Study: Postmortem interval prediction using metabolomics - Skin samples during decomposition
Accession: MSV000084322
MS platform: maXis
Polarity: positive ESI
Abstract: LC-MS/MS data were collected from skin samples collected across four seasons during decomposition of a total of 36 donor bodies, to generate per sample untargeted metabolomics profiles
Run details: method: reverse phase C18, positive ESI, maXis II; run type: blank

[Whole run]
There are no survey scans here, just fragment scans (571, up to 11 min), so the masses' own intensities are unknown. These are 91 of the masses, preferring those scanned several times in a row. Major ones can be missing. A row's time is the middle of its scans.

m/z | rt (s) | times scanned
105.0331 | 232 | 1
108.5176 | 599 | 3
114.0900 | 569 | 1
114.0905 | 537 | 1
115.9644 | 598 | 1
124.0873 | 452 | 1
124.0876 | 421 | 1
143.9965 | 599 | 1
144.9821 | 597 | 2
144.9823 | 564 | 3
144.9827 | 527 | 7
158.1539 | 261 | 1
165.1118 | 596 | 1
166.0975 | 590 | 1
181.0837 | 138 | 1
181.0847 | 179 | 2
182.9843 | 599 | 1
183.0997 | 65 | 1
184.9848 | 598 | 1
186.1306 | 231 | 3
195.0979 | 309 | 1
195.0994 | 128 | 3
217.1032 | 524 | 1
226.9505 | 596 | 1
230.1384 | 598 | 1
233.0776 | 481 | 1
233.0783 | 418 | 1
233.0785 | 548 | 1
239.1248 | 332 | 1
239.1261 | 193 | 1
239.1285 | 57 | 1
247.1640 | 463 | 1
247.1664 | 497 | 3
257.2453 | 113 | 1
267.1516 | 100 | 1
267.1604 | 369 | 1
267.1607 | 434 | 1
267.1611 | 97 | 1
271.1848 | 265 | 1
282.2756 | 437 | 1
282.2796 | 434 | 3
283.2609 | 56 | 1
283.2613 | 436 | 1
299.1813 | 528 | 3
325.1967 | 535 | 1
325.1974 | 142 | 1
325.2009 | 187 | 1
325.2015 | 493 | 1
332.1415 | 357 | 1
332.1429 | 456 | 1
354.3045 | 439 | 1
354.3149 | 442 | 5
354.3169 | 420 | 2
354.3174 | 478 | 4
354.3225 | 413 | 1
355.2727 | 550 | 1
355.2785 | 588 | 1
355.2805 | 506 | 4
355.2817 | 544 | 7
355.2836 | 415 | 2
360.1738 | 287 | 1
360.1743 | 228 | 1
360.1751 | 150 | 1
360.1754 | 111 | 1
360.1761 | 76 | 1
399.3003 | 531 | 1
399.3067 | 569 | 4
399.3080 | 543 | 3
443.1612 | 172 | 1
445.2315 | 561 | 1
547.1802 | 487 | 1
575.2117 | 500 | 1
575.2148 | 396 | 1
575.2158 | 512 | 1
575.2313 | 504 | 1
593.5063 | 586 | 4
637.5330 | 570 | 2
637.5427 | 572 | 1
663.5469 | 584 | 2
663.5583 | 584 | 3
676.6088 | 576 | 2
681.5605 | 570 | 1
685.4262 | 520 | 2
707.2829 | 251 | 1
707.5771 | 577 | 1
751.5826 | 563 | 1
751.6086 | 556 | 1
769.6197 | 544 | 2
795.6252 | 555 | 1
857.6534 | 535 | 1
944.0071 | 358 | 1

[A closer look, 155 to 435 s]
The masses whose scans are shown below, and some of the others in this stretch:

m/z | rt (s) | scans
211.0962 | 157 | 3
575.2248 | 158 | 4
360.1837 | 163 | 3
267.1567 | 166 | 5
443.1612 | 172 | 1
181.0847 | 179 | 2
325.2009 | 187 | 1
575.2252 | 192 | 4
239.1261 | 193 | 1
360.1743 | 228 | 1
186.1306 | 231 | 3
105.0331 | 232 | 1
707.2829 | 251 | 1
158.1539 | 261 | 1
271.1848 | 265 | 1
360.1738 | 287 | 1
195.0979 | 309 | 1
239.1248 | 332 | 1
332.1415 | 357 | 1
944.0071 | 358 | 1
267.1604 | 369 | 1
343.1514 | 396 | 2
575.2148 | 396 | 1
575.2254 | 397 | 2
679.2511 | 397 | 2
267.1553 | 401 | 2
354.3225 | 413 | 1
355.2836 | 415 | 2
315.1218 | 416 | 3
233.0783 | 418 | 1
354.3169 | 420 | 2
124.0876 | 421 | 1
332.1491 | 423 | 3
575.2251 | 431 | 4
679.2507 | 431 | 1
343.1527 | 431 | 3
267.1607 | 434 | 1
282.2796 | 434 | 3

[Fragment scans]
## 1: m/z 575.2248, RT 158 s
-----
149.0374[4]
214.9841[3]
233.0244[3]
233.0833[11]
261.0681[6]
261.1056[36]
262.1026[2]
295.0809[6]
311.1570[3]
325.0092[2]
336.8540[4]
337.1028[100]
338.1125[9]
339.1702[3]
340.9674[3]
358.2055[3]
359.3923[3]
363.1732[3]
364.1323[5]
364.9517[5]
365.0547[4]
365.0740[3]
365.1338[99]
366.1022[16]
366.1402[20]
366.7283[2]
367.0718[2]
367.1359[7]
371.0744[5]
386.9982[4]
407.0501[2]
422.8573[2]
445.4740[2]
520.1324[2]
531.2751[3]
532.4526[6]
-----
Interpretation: Ion C31H36NaO9+, likely [M+Na]+ of C31H36O9; structure open. Estimated probability 0.77.
Assigned peaks: 233.0833 C13H13O4+; 337.1028 C18H18NaO5+; 365.1338 C20H22NaO5+

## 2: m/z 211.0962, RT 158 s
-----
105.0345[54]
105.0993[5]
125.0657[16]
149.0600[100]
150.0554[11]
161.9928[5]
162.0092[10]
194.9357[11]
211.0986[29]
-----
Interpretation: Likely 2-(2-Hydroxyethoxy)ethyl benzoate, O=C(OCCOCCO)c1ccccc1 (C11H14O4, [M+H]+). Estimated probability 0.77. Class: Benzene and substituted derivatives. A better scan would help confirm this.
Assigned peaks: 105.0345 C7H5O+ benzoyl; 149.0600 C9H9O2+ (piece *CCOC(=O)c1ccccc1); 211.0986 C11H15O4+ precursor
Candidates for C11H14O4 [M+H]+, with the chance of each: 2-(2-Hydroxyethoxy)ethyl benzoate, O=C(OCCOCCO)c1ccccc1 (0.77); something else (0.23)

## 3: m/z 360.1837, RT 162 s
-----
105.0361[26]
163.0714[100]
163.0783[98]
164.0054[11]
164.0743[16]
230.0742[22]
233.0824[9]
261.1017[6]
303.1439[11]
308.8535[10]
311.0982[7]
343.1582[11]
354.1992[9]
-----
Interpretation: Tentative composition C20H26NO5+. A better scan would help confirm this. Some main peaks are unassigned, so the spectrum may be mixed.

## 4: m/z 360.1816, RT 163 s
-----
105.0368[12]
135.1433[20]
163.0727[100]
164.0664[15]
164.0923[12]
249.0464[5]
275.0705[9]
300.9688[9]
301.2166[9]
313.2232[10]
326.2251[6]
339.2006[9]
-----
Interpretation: The ion is C20H26NO5+. A better scan would help confirm this. Some main peaks are unassigned, so the spectrum may be mixed.

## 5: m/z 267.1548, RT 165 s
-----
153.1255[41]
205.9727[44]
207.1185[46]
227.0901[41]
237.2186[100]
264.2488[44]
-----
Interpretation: Tentative composition C13H24NaO4+. A better scan would help confirm this.

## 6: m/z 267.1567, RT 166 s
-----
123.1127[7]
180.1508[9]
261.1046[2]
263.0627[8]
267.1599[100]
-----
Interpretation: Tentative composition C15H23O4+. A better scan would help confirm this.

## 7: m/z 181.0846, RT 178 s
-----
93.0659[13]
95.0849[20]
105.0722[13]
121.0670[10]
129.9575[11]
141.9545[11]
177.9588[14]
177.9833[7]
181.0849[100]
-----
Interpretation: Tentative composition C10H13O3+. Another ion of the same compound would help confirm this.

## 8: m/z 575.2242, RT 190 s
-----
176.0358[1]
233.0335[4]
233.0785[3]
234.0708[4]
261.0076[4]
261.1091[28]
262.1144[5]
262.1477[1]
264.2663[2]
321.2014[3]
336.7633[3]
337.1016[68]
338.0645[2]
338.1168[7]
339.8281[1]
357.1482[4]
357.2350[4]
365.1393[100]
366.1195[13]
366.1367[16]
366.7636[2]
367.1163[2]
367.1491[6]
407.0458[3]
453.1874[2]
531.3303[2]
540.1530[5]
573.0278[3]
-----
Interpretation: Ion C31H36NaO9+, likely [M+Na]+ of C31H36O9; structure open. Estimated probability 0.77.
Assigned peaks: 261.1091 C13H18NaO4+; 337.1016 C18H18NaO5+; 367.1491 C20H24NaO5+

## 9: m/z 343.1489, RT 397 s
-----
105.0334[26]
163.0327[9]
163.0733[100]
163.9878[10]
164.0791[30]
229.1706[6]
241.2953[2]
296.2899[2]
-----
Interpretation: Tentative composition C20H23O5+. A better scan would help confirm this. Some main peaks are unassigned, so the spectrum may be mixed.

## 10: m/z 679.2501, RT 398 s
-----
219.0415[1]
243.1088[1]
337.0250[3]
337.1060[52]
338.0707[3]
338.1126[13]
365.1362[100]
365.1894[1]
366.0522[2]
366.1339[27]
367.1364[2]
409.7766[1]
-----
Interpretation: Ranked ion formulas (unconfirmed): C40H39O10+ 0.17. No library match.

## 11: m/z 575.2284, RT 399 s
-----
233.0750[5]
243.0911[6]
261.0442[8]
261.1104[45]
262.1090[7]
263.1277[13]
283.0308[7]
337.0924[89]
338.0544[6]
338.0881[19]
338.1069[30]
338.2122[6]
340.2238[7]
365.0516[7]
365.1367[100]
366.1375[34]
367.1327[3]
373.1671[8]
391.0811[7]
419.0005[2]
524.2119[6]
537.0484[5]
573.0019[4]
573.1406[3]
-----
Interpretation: Tentative composition C31H36NaO9+. A better scan would help confirm this. Estimated probability 0.73.
Assigned peaks: 373.1671 C21H25O6+

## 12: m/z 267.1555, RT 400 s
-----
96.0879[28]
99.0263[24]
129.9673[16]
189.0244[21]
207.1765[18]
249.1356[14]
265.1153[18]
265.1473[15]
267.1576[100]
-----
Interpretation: Tentative composition C15H23O4+. A better scan would help confirm this.

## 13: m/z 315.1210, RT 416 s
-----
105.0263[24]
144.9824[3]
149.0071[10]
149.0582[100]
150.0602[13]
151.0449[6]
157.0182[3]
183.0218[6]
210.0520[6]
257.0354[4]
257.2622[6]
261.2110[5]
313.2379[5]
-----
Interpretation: [M+H]+ of C18H18O5; best candidate, uncertain: Diethylene glycol dibenzoate, O=C(OCCOCCOC(=O)c1ccccc1)c1ccccc1. Estimated probability 0.65.
Assigned peaks: 149.0582 C9H9O2+
Candidates for C18H18O5 [M+H]+, with the chance of each: Diethylene glycol dibenzoate, O=C(OCCOCCOC(=O)c1ccccc1)c1ccccc1 (0.65); something else (0.35)

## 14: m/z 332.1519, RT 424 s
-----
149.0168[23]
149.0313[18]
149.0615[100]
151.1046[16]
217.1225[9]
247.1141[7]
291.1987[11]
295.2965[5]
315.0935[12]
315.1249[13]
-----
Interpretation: Tentative composition C18H22NO5+. A better scan would help confirm this. Estimated probability 0.69.
Assigned peaks: 149.0615 C9H9O2+; 217.1225 C14H17O2+; 315.1249 C18H19O5+ loss of NH3
Candidates for C18H18O5 [M+NH4]+, with the chance of each: Diethylene glycol dibenzoate, O=C(OCCOCCOC(=O)c1ccccc1)c1ccccc1 (0.24); something else (0.76)

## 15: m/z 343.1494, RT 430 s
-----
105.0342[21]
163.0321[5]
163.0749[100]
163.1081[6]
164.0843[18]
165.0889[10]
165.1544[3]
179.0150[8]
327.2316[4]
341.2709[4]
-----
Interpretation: [M+H]+ of C20H22O5; best candidate, uncertain: Di(propylene glycol) dibenzoate, CC(COCC(C)OC(=O)c1ccccc1)OC(=O)c1ccccc1. Estimated probability 0.60. Class: Benzene and substituted derivatives.
Assigned peaks: 105.0342 C7H5O+; 163.0749 C10H11O2+
Candidates for C20H22O5 [M+H]+, with the chance of each: Di(propylene glycol) dibenzoate, CC(COCC(C)OC(=O)c1ccccc1)OC(=O)c1ccccc1 (0.60); 2-(2-benzoyloxypropoxy)propyl benzoate, CC(COC(=O)c1ccccc1)OCC(C)OC(=O)c1ccccc1 (0.11); 3-(3-benzoyloxypropoxy)propyl benzoate, O=C(OCCCOCCCOC(=O)c1ccccc1)c1ccccc1 (0.10); 2-(1-benzoyloxypropan-2-yloxy)propyl benzoate, CC(COC(=O)c1ccccc1)OC(C)COC(=O)c1ccccc1 (0.09); something else (0.10)

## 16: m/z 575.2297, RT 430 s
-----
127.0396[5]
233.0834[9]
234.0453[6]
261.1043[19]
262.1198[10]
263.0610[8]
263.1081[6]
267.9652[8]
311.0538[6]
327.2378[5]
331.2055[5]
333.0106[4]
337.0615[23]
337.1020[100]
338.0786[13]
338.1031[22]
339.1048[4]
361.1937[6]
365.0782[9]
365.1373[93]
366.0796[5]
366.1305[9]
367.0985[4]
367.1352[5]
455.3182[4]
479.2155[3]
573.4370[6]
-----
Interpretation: Tentative composition C31H36NaO9+. A better scan would help confirm this. Estimated probability 0.63.
Assigned peaks: 127.0396 C6H7O3+; 233.0834 C13H13O4+; 337.1020 C18H18NaO5+

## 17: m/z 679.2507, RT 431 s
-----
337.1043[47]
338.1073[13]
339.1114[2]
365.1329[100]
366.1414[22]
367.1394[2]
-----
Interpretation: Ranked ion formulas (unconfirmed): C40H39O10+ 0.15. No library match.

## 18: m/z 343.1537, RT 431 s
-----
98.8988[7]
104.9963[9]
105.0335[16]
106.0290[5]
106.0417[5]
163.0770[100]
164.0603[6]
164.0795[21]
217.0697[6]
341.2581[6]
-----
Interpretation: [M+H]+ of C20H22O5; best candidate, uncertain: Di(propylene glycol) dibenzoate, CC(COCC(C)OC(=O)c1ccccc1)OC(=O)c1ccccc1. Estimated probability 0.60. Class: Benzene and substituted derivatives.
Assigned peaks: 105.0335 C7H5O+; 163.0770 C10H11O2+
Candidates for C20H22O5 [M+H]+, with the chance of each: Di(propylene glycol) dibenzoate, CC(COCC(C)OC(=O)c1ccccc1)OC(=O)c1ccccc1 (0.60); 2-(2-benzoyloxypropoxy)propyl benzoate, CC(COC(=O)c1ccccc1)OCC(C)OC(=O)c1ccccc1 (0.11); 3-(3-benzoyloxypropoxy)propyl benzoate, O=C(OCCCOCCCOC(=O)c1ccccc1)c1ccccc1 (0.10); 2-(1-benzoyloxypropan-2-yloxy)propyl benzoate, CC(COC(=O)c1ccccc1)OC(C)COC(=O)c1ccccc1 (0.09); something else (0.10)

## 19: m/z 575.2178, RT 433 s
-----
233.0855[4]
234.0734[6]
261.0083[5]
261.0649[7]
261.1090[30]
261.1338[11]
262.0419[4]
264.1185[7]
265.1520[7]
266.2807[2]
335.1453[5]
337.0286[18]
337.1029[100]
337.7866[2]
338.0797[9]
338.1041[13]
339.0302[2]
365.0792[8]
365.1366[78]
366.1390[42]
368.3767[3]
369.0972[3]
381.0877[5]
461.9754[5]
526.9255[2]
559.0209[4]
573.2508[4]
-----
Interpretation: Tentative composition C31H36NaO9+. A better scan would help confirm this. Estimated probability 0.69.
Assigned peaks: 261.1090 C13H18NaO4+; 335.1453 C16H24NaO6+; 337.0286 C16H10NaO7+; 337.1029 C18H18NaO5+

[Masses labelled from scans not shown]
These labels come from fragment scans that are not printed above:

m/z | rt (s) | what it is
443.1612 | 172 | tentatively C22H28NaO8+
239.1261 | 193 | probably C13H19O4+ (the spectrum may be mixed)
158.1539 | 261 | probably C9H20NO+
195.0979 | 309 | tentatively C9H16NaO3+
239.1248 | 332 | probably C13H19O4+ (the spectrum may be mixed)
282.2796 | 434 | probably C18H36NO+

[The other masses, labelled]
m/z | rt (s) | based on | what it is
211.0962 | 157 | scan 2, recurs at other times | likely 2-(2-Hydroxyethoxy)ethyl benzoate, C11H14O4 [M+H]+, usually a lab contaminant (perhaps background, or a peak's tail)
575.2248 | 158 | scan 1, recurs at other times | probably C31H36O9 [M+Na]+ (perhaps background, or a peak's tail)
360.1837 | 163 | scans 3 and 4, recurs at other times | tentatively C20H26NO5+ (the spectrum may be mixed) (perhaps background, or a peak's tail)
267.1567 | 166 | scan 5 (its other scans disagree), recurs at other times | tentatively C13H24NaO4+ (perhaps background, or a peak's tail)
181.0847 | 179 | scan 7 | tentatively C10H13O3+
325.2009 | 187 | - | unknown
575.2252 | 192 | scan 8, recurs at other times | probably C31H36O9 [M+Na]+ (perhaps background, or a peak's tail)
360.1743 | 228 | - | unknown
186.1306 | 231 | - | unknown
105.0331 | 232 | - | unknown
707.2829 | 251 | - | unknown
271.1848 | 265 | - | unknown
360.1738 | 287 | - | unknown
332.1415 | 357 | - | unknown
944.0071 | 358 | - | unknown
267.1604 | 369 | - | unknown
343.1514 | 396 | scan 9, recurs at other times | tentatively C20H23O5+ (the spectrum may be mixed) (perhaps background, or a peak's tail)
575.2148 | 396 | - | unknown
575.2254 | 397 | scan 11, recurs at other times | tentatively C31H36NaO9+ (perhaps background, or a peak's tail)
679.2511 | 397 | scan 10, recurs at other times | unknown (perhaps background, or a peak's tail)
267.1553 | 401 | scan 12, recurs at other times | tentatively C15H23O4+ (perhaps background, or a peak's tail)
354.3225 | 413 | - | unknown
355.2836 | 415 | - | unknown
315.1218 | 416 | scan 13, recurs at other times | tentatively Diethylene glycol dibenzoate, C18H18O5 [M+H]+, usually a lab contaminant (perhaps background, or a peak's tail)
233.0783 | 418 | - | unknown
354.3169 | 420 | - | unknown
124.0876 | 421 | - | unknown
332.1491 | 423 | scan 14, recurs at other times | tentatively C18H22NO5+ (perhaps background, or a peak's tail)
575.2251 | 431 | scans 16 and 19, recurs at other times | tentatively C31H36NaO9+ (perhaps background, or a peak's tail)
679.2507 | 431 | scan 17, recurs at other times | unknown (perhaps background, or a peak's tail)
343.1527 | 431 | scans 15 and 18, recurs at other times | tentatively Di(propylene glycol) dibenzoate, C20H22O5 [M+H]+, usually a lab contaminant (perhaps background, or a peak's tail)
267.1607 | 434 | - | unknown